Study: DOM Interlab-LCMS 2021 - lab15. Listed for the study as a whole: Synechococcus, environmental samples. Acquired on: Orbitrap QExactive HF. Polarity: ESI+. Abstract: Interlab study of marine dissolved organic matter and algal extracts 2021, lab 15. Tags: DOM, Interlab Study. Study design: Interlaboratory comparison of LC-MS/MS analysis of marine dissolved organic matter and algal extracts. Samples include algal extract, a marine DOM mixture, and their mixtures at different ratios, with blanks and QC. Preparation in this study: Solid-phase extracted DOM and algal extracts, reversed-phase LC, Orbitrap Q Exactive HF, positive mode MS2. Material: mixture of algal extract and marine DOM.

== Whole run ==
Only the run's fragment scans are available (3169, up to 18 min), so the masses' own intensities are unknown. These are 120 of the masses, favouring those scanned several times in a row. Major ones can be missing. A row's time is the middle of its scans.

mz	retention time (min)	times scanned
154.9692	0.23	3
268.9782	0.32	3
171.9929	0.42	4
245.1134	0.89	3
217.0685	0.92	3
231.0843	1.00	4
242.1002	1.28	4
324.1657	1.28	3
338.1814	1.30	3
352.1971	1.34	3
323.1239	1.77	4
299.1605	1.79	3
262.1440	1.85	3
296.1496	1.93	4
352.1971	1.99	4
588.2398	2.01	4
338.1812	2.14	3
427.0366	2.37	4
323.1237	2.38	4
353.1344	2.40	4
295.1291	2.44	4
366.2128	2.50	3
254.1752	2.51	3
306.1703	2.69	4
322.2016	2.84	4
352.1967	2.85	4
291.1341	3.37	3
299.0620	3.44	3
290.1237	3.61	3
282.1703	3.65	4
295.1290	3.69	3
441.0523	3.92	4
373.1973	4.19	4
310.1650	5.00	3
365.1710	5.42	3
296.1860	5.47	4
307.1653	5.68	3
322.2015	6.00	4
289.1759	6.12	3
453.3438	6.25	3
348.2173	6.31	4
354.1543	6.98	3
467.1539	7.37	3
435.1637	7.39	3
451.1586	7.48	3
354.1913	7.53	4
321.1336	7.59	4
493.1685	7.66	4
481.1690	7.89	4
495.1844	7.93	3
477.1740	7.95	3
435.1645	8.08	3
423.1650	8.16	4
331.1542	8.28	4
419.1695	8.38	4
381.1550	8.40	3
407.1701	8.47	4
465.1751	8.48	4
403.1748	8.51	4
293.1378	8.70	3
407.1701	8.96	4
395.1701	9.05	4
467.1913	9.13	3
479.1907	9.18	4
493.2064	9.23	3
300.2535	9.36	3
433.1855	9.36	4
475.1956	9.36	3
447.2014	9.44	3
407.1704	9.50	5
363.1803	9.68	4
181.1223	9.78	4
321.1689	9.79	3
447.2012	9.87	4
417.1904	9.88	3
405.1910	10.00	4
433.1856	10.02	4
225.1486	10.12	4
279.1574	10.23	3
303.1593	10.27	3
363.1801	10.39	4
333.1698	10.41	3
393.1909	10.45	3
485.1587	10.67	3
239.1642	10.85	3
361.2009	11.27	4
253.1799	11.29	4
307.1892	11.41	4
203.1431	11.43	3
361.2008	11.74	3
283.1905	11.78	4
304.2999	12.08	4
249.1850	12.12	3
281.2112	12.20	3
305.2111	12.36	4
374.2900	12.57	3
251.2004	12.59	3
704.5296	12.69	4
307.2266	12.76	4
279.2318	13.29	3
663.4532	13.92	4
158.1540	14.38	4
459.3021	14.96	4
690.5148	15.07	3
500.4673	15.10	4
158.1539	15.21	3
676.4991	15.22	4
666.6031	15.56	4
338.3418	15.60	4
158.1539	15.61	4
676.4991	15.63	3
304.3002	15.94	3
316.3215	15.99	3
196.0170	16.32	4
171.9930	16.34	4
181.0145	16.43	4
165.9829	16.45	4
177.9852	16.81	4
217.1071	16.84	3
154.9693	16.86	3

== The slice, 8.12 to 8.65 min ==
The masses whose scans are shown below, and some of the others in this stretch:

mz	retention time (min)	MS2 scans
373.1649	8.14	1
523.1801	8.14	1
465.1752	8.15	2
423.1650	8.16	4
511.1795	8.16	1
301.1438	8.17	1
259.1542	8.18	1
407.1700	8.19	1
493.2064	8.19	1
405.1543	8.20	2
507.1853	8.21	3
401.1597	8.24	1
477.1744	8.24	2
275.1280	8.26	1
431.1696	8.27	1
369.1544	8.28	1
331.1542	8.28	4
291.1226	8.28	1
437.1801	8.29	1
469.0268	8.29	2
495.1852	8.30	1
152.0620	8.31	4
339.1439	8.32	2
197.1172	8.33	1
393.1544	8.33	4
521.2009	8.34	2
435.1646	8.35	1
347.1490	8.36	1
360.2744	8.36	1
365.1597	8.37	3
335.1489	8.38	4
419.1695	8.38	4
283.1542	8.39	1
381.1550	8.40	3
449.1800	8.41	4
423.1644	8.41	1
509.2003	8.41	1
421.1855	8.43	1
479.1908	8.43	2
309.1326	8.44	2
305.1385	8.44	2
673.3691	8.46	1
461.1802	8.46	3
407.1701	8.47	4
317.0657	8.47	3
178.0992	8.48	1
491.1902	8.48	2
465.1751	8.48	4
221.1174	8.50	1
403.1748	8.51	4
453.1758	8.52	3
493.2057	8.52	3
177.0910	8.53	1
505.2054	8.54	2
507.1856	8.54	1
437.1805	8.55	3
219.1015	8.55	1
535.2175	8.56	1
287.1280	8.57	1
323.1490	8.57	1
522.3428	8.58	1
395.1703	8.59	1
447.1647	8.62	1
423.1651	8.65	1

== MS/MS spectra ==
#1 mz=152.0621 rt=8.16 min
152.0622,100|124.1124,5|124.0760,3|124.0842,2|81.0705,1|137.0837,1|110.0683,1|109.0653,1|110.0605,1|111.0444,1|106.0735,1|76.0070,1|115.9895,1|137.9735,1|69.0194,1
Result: No confident match or formula.

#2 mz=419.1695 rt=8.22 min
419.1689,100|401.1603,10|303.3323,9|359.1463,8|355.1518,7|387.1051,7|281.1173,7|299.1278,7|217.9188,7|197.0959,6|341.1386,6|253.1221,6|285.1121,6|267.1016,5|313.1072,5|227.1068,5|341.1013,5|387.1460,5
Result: Likely formula C22H26O8 ([M+H]+, ion C22H27O8+). Estimated probability 0.71.
Annotated peaks:
197.0959: C14H13O+
227.1068: C15H15O2+
253.1221: C17H17O2+
267.1016: C17H15O3+
281.1173: C18H17O3+
285.1121: C17H17O4+
299.1278: C18H19O4+
313.1072: C18H17O5+
341.1386: C20H21O5+ (C2H6O3 lost)
401.1603: C22H25O7+ (H2O lost)
419.1689: C22H27O8+ (precursor)

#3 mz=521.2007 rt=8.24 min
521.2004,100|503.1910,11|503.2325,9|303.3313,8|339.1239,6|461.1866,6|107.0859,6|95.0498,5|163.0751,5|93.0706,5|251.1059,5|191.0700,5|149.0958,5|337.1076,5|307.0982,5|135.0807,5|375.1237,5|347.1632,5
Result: Likely formula C26H32O11 ([M+H]+, ion C26H33O11+). This scan alone may not settle the call. Estimated probability 0.74.
Annotated peaks:
93.0706: C7H9+
95.0498: C6H7O+
107.0859: C8H11+
135.0807: C9H11O+
149.0958: C10H13O+
163.0751: C10H11O2+
191.0700: C11H11O3+
339.1239: C20H19O5+
375.1237: C23H19O5+
503.1910: C26H31O10+ (H2O lost)
521.2004: C26H33O11+ (precursor)

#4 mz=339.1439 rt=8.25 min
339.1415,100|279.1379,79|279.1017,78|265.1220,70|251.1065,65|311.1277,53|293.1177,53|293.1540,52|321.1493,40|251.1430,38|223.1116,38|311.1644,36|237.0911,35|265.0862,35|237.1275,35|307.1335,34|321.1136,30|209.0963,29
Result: Composition C17H23O7+; not identified further. Another ion of the same compound would help confirm this.

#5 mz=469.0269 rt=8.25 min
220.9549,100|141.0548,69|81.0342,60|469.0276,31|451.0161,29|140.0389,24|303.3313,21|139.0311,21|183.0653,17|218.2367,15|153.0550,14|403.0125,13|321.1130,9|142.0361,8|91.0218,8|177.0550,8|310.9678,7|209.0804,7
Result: By mass alone: 153.0550 C8H9O3+, 141.0548 C7H9O3+.

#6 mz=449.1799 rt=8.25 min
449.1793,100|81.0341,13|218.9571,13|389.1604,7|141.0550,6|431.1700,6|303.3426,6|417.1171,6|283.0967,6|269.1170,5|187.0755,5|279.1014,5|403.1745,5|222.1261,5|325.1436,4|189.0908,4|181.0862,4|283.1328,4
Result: Best ion formula, uncertain: C23H29O9+. Estimated probability 0.77.
Annotated peaks:
81.0341: C5H5O+
141.0550: C7H9O3+
181.0862: C10H13O3+
187.0755: C12H11O2+
189.0908: C12H13O2+
222.1261: C13H18O3+•
269.1170: C17H17O3+
283.0967: C17H15O4+
283.1328: C18H19O3+
325.1436: C20H21O4+
389.1604: C21H25O7+ (C2H4O2 lost)
431.1700: C23H27O8+ (H2O lost)
449.1793: C23H29O9+ (precursor)

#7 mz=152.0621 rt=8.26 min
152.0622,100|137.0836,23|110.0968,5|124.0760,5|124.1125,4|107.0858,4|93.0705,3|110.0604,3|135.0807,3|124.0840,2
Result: No annotation.

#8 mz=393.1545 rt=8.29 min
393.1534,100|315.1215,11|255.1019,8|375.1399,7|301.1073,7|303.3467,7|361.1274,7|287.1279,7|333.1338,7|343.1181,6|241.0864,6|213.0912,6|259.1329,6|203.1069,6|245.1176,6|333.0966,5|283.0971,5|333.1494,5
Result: Best ion formula, uncertain: C20H25O8+. Estimated probability 0.80.
Annotated peaks:
203.1069: C13H15O2+
213.0912: C14H13O2+
241.0864: C15H13O3+
245.1176: C15H17O3+
255.1019: C16H15O3+
259.1329: C16H19O3+
283.0971: C17H15O4+
287.1279: C17H19O4+
301.1073: C17H17O5+ (C3H8O3 lost)
333.1338: C18H21O6+ (C2H4O2 lost)
343.1181: C19H19O6+
393.1534: C20H25O8+ (precursor)

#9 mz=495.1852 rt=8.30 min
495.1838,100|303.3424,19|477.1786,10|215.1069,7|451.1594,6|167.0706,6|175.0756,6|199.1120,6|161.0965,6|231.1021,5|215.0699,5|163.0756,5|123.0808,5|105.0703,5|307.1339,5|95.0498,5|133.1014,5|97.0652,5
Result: By mass alone: 167.0706 C9H11O3+, 133.1014 C10H13+, 123.0808 C8H11O+, 105.0703 C8H9+, 97.0652 C6H9O+, 95.0498 C6H7O+.

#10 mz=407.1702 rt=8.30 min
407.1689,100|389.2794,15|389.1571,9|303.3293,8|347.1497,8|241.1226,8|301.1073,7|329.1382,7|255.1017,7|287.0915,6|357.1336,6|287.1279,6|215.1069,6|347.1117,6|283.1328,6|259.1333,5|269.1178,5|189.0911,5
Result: Likely formula C21H26O8 ([M+H]+, ion C21H27O8+). Estimated probability 0.78.
Possible structures for C21H26O8 [M+H]+ (probability):
0.32 Ailantinol A, COC(=O)C(C)C1CC(=O)OC2CC3C(C)=CC(=O)C(O)C3(C)C3C(=O)OCC213
0.03 COC(=O)CC1C(C)C(=O)OC2CC3C(C)=CC(=O)C(O)C3(C)C3C(=O)OCC213
0.65 other
Annotated peaks:
189.0911: C12H13O2+
215.1069: C14H15O2+
241.1226: C16H17O2+
255.1017: C16H15O3+
259.1333: C16H19O3+
269.1178: C17H17O3+
283.1328: C18H19O3+
287.0915: C16H15O5+
287.1279: C17H19O4+
301.1073: C17H17O5+
347.1497: C19H23O6+ (C2H4O2 lost)
357.1336: C20H21O6+
407.1689: C21H27O8+ (precursor)

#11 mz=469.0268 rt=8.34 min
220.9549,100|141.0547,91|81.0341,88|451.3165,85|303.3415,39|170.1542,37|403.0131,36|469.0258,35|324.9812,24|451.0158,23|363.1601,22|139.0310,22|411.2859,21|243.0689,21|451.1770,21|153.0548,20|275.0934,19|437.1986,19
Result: By mass alone: 170.1542 C10H20NO+, 153.0548 C8H9O3+, 141.0547 C7H9O3+, 81.0341 C5H5O+.

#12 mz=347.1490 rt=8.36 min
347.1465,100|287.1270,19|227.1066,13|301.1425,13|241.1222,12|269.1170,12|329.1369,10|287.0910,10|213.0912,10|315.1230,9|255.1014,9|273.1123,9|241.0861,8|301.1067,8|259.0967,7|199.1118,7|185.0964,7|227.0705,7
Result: Precursor loses CH4O to 315.1230, C6H10O5 to 185.0964.

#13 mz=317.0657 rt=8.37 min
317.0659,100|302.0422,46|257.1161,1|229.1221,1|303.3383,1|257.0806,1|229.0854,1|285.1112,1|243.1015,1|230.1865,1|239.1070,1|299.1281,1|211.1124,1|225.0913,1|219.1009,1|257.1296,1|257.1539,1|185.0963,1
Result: Composition C16H13O7+; not identified further. Estimated probability 0.99.
Annotated peaks:
302.0422: C15H10O7+•
317.0659: C16H13O7+ (precursor)

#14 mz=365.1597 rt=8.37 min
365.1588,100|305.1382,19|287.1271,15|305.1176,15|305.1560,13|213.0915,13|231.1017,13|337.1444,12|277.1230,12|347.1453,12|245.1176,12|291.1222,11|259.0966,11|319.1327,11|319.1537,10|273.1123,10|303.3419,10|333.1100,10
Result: Likely formula C19H24O7 ([M+H]+, ion C19H25O7+). Estimated probability 0.75.
Annotated peaks:
213.0915: C14H13O2+
231.1017: C14H15O3+
245.1176: C15H17O3+
259.0966: C15H15O4+
273.1123: C16H17O4+ (C3H8O3 lost)
305.1382: C17H21O5+ (C2H4O2 lost)
365.1588: C19H25O7+ (precursor)

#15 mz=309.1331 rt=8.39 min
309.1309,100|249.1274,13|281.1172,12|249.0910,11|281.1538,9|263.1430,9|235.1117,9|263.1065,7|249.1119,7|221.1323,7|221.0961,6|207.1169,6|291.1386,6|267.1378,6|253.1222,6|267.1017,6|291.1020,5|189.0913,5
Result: Precursor loses C2H4O2 to 249.1119.

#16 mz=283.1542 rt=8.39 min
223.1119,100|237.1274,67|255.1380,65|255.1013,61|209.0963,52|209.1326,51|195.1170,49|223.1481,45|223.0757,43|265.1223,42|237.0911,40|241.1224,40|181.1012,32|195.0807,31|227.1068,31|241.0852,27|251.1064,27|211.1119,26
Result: Not annotated.

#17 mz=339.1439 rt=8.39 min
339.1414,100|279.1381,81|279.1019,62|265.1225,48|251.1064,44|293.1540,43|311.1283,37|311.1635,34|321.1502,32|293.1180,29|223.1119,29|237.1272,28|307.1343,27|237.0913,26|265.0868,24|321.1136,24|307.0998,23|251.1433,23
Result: Composition C17H23O7+; not identified further. Another ion of the same compound would help confirm this.

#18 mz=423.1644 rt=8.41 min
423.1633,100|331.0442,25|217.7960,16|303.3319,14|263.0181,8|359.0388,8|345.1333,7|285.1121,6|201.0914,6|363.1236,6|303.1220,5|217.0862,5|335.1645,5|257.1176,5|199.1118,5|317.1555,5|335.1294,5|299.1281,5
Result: Unassigned.

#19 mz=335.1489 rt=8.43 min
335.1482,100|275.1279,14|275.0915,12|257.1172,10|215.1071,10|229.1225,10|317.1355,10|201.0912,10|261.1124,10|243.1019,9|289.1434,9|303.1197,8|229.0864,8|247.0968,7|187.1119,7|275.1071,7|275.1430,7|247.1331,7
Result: Composition C18H23O6+; not identified further. Estimated probability 0.99.
Annotated peaks:
187.1119: C13H15O+
201.0912: C13H13O2+
215.1071: C14H15O2+
229.0864: C14H13O3+
229.1225: C15H17O2+
243.1019: C15H15O3+ (C3H8O3 lost)
247.0968: C14H15O4+ (C4H8O2 lost)
247.1331: C15H19O3+ (C3H4O3 lost)
257.1172: C16H17O3+ (C2H6O3 lost)
261.1124: C15H17O4+ (C3H6O2 lost)
275.0915: C15H15O5+ (C3H8O lost)
275.1279: C16H19O4+ (C2H4O2 lost)
289.1434: C17H21O4+ (CH2O2 lost)
335.1482: C18H23O6+ (precursor)

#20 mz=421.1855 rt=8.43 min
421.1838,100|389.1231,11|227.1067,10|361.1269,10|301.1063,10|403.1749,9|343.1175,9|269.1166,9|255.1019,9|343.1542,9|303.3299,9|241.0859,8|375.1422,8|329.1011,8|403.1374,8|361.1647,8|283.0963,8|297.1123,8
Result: Composition C22H29O8+; not identified further.

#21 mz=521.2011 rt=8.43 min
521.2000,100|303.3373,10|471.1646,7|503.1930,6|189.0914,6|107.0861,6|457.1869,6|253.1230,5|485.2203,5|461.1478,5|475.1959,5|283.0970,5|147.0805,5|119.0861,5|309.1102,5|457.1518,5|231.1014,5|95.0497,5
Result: Likely formula C26H32O11 ([M+H]+, ion C26H33O11+). Estimated probability 0.87.
Annotated peaks:
95.0497: C6H7O+
107.0861: C8H11+
119.0861: C9H11+
147.0805: C10H11O+
189.0914: C12H13O2+
231.1014: C14H15O3+
253.1230: C17H17O2+
283.0970: C17H15O4+
457.1518: C24H25O9+
457.1869: C25H29O8+ (CH2O2 + H2O lost)
503.1930: C26H31O10+ (H2O lost)
521.2000: C26H33O11+ (precursor)

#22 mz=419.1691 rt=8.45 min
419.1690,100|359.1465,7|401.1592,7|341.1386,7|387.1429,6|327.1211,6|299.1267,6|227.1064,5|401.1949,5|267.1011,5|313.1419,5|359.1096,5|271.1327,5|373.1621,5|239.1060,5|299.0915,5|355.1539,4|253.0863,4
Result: Composition C22H27O8+; not identified further. This scan alone may not settle the call. Estimated probability 0.96.
Annotated peaks:
227.1064: C15H15O2+
253.0863: C16H13O3+
271.1327: C17H19O3+
299.0915: C17H15O5+
341.1386: C20H21O5+ (C2H6O3 lost)
355.1539: C21H23O5+ (CH2O2 + H2O lost)
419.1690: C22H27O8+ (precursor)

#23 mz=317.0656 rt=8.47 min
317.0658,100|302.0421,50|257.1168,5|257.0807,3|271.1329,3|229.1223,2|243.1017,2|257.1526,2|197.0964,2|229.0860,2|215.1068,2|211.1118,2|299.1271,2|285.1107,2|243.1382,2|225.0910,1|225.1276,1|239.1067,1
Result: Composition C16H13O7+; not identified further. Estimated probability 0.99.
Annotated peaks:
302.0421: C15H10O7+•
317.0658: C16H13O7+ (precursor)

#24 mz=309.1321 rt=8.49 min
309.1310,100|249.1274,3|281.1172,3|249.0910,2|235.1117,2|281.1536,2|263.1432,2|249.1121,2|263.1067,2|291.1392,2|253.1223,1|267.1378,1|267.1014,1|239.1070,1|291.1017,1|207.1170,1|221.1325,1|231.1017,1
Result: Precursor loses C2H4O2 to 249.1121.

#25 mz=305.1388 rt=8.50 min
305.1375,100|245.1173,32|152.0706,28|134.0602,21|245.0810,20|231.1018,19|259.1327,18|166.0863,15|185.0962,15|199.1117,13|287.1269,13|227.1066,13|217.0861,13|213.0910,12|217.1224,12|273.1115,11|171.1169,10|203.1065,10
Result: Composition C17H21O5+; not identified further. Estimated probability 0.99.
Annotated peaks:
171.1169: C13H15+
185.0962: C13H13O+
199.1117: C14H15O+
203.1065: C13H15O2+
213.0910: C14H13O2+ (C3H8O3 lost)
217.0861: C13H13O3+ (C4H8O2 lost)
217.1224: C14H17O2+ (C3H4O3 lost)
227.1066: C15H15O2+ (C2H6O3 lost)
231.1018: C14H15O3+ (C3H6O2 lost)
245.0810: C14H13O4+ (C3H8O lost)
245.1173: C15H17O3+ (C2H4O2 lost)
259.1327: C16H19O3+ (CH2O2 lost)
305.1375: C17H21O5+ (precursor)

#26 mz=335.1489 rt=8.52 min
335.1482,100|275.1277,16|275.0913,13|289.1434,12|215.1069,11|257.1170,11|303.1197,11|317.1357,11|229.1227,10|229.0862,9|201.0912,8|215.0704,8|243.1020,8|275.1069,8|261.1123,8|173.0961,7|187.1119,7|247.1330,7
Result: Composition C18H23O6+; not identified further. Estimated probability 0.99.
Annotated peaks:
173.0961: C12H13O+
187.1119: C13H15O+
201.0912: C13H13O2+
215.0704: C13H11O3+
215.1069: C14H15O2+
229.0862: C14H13O3+
229.1227: C15H17O2+
243.1020: C15H15O3+ (C3H8O3 lost)
247.1330: C15H19O3+ (C3H4O3 lost)
257.1170: C16H17O3+ (C2H6O3 lost)
261.1123: C15H17O4+ (C3H6O2 lost)
275.0913: C15H15O5+ (C3H8O lost)
275.1277: C16H19O4+ (C2H4O2 lost)
289.1434: C17H21O4+ (CH2O2 lost)
335.1482: C18H23O6+ (precursor)

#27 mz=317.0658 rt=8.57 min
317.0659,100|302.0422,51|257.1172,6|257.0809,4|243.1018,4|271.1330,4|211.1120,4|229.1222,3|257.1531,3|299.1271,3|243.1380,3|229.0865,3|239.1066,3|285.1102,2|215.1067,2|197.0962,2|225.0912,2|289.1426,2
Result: Composition C16H13O7+; not identified further. Estimated probability 0.99.
Annotated peaks:
229.0865: C14H13O3+ (C2O4 lost)
302.0422: C15H10O7+•
317.0659: C16H13O7+ (precursor)

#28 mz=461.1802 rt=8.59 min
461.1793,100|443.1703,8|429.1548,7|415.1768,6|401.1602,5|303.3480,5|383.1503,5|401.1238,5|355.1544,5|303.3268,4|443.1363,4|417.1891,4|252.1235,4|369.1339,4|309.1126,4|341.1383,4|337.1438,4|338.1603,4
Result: Composition C24H29O9+; not identified further. Estimated probability 0.94.
Annotated peaks:
309.1126: C19H17O4+
337.1438: C21H21O4+
341.1383: C20H21O5+
355.1544: C21H23O5+
369.1339: C21H21O6+ (C3H8O3 lost)
383.1503: C22H23O6+ (C2H6O3 lost)
401.1238: C21H21O8+ (C3H8O lost)
401.1602: C22H25O7+ (C2H4O2 lost)
415.1768: C23H27O7+ (CH2O2 lost)
429.1548: C23H25O8+ (CH4O lost)
443.1703: C24H27O8+ (H2O lost)
461.1793: C24H29O9+ (precursor)

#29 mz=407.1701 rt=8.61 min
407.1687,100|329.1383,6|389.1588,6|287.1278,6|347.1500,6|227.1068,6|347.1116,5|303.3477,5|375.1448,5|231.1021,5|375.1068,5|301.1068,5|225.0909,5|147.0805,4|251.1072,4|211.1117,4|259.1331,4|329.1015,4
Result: Likely formula C21H26O8 ([M+H]+, ion C21H27O8+). Estimated probability 0.91.
Possible structures for C21H26O8 [M+H]+ (probability):
0.30 Ailantinol A, COC(=O)C(C)C1CC(=O)OC2CC3C(C)=CC(=O)C(O)C3(C)C3C(=O)OCC213
0.70 other
Annotated peaks:
147.0805: C10H11O+
211.1117: C15H15O+
225.0909: C15H13O2+
227.1068: C15H15O2+
231.1021: C14H15O3+
259.1331: C16H19O3+
287.1278: C17H19O4+
329.1383: C19H21O5+ (C2H6O3 lost)
347.1500: C19H23O6+ (C2H4O2 lost)
375.1448: C20H23O7+ (CH4O lost)
407.1687: C21H27O8+ (precursor)

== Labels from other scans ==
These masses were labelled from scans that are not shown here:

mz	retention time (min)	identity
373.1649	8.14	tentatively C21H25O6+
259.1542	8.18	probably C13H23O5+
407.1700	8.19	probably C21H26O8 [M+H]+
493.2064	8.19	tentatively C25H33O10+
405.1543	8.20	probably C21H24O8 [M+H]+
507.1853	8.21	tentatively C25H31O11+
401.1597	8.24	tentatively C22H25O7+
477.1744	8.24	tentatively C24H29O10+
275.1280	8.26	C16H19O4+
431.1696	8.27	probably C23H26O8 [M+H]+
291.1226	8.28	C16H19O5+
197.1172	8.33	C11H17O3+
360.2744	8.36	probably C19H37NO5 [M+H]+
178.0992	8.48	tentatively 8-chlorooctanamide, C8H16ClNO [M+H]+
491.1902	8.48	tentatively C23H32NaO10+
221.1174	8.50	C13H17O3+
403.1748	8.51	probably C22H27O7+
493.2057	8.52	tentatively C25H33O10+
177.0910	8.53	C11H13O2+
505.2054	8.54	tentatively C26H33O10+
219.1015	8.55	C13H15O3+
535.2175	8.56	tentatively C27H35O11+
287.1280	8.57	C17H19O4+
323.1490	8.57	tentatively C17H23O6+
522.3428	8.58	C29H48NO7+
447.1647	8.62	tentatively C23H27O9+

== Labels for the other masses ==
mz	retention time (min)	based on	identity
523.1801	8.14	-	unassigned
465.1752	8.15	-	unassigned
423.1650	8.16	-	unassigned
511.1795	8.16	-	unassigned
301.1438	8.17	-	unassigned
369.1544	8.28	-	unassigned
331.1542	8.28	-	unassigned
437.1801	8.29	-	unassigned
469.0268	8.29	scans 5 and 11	unassigned
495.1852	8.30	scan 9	unassigned
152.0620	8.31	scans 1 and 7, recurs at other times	unassigned (perhaps background, or a peak's tail)
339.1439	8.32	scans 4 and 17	probably C17H23O7+
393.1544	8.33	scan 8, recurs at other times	tentatively C20H25O8+ (perhaps background, or a peak's tail)
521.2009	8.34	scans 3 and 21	probably C26H32O11 [M+H]+
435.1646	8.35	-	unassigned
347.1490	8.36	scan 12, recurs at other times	unassigned (perhaps background, or a peak's tail)
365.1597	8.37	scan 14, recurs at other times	probably C19H24O7 [M+H]+ (perhaps background, or a peak's tail)
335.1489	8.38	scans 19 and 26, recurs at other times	C18H23O6+ (perhaps background, or a peak's tail)
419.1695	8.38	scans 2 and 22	probably C22H26O8 [M+H]+
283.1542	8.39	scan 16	unassigned
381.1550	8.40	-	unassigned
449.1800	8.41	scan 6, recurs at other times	tentatively C23H29O9+ (perhaps background, or a peak's tail)
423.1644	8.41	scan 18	unassigned
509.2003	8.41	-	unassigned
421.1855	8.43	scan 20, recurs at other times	probably C22H29O8+ (perhaps background, or a peak's tail)
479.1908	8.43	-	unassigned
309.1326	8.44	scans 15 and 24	unassigned
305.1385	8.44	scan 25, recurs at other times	C17H21O5+ (perhaps background, or a peak's tail)
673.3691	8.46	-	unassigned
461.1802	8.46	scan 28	C24H29O9+
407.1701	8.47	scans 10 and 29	probably C21H26O8 [M+H]+
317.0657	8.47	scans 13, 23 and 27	C16H13O7+
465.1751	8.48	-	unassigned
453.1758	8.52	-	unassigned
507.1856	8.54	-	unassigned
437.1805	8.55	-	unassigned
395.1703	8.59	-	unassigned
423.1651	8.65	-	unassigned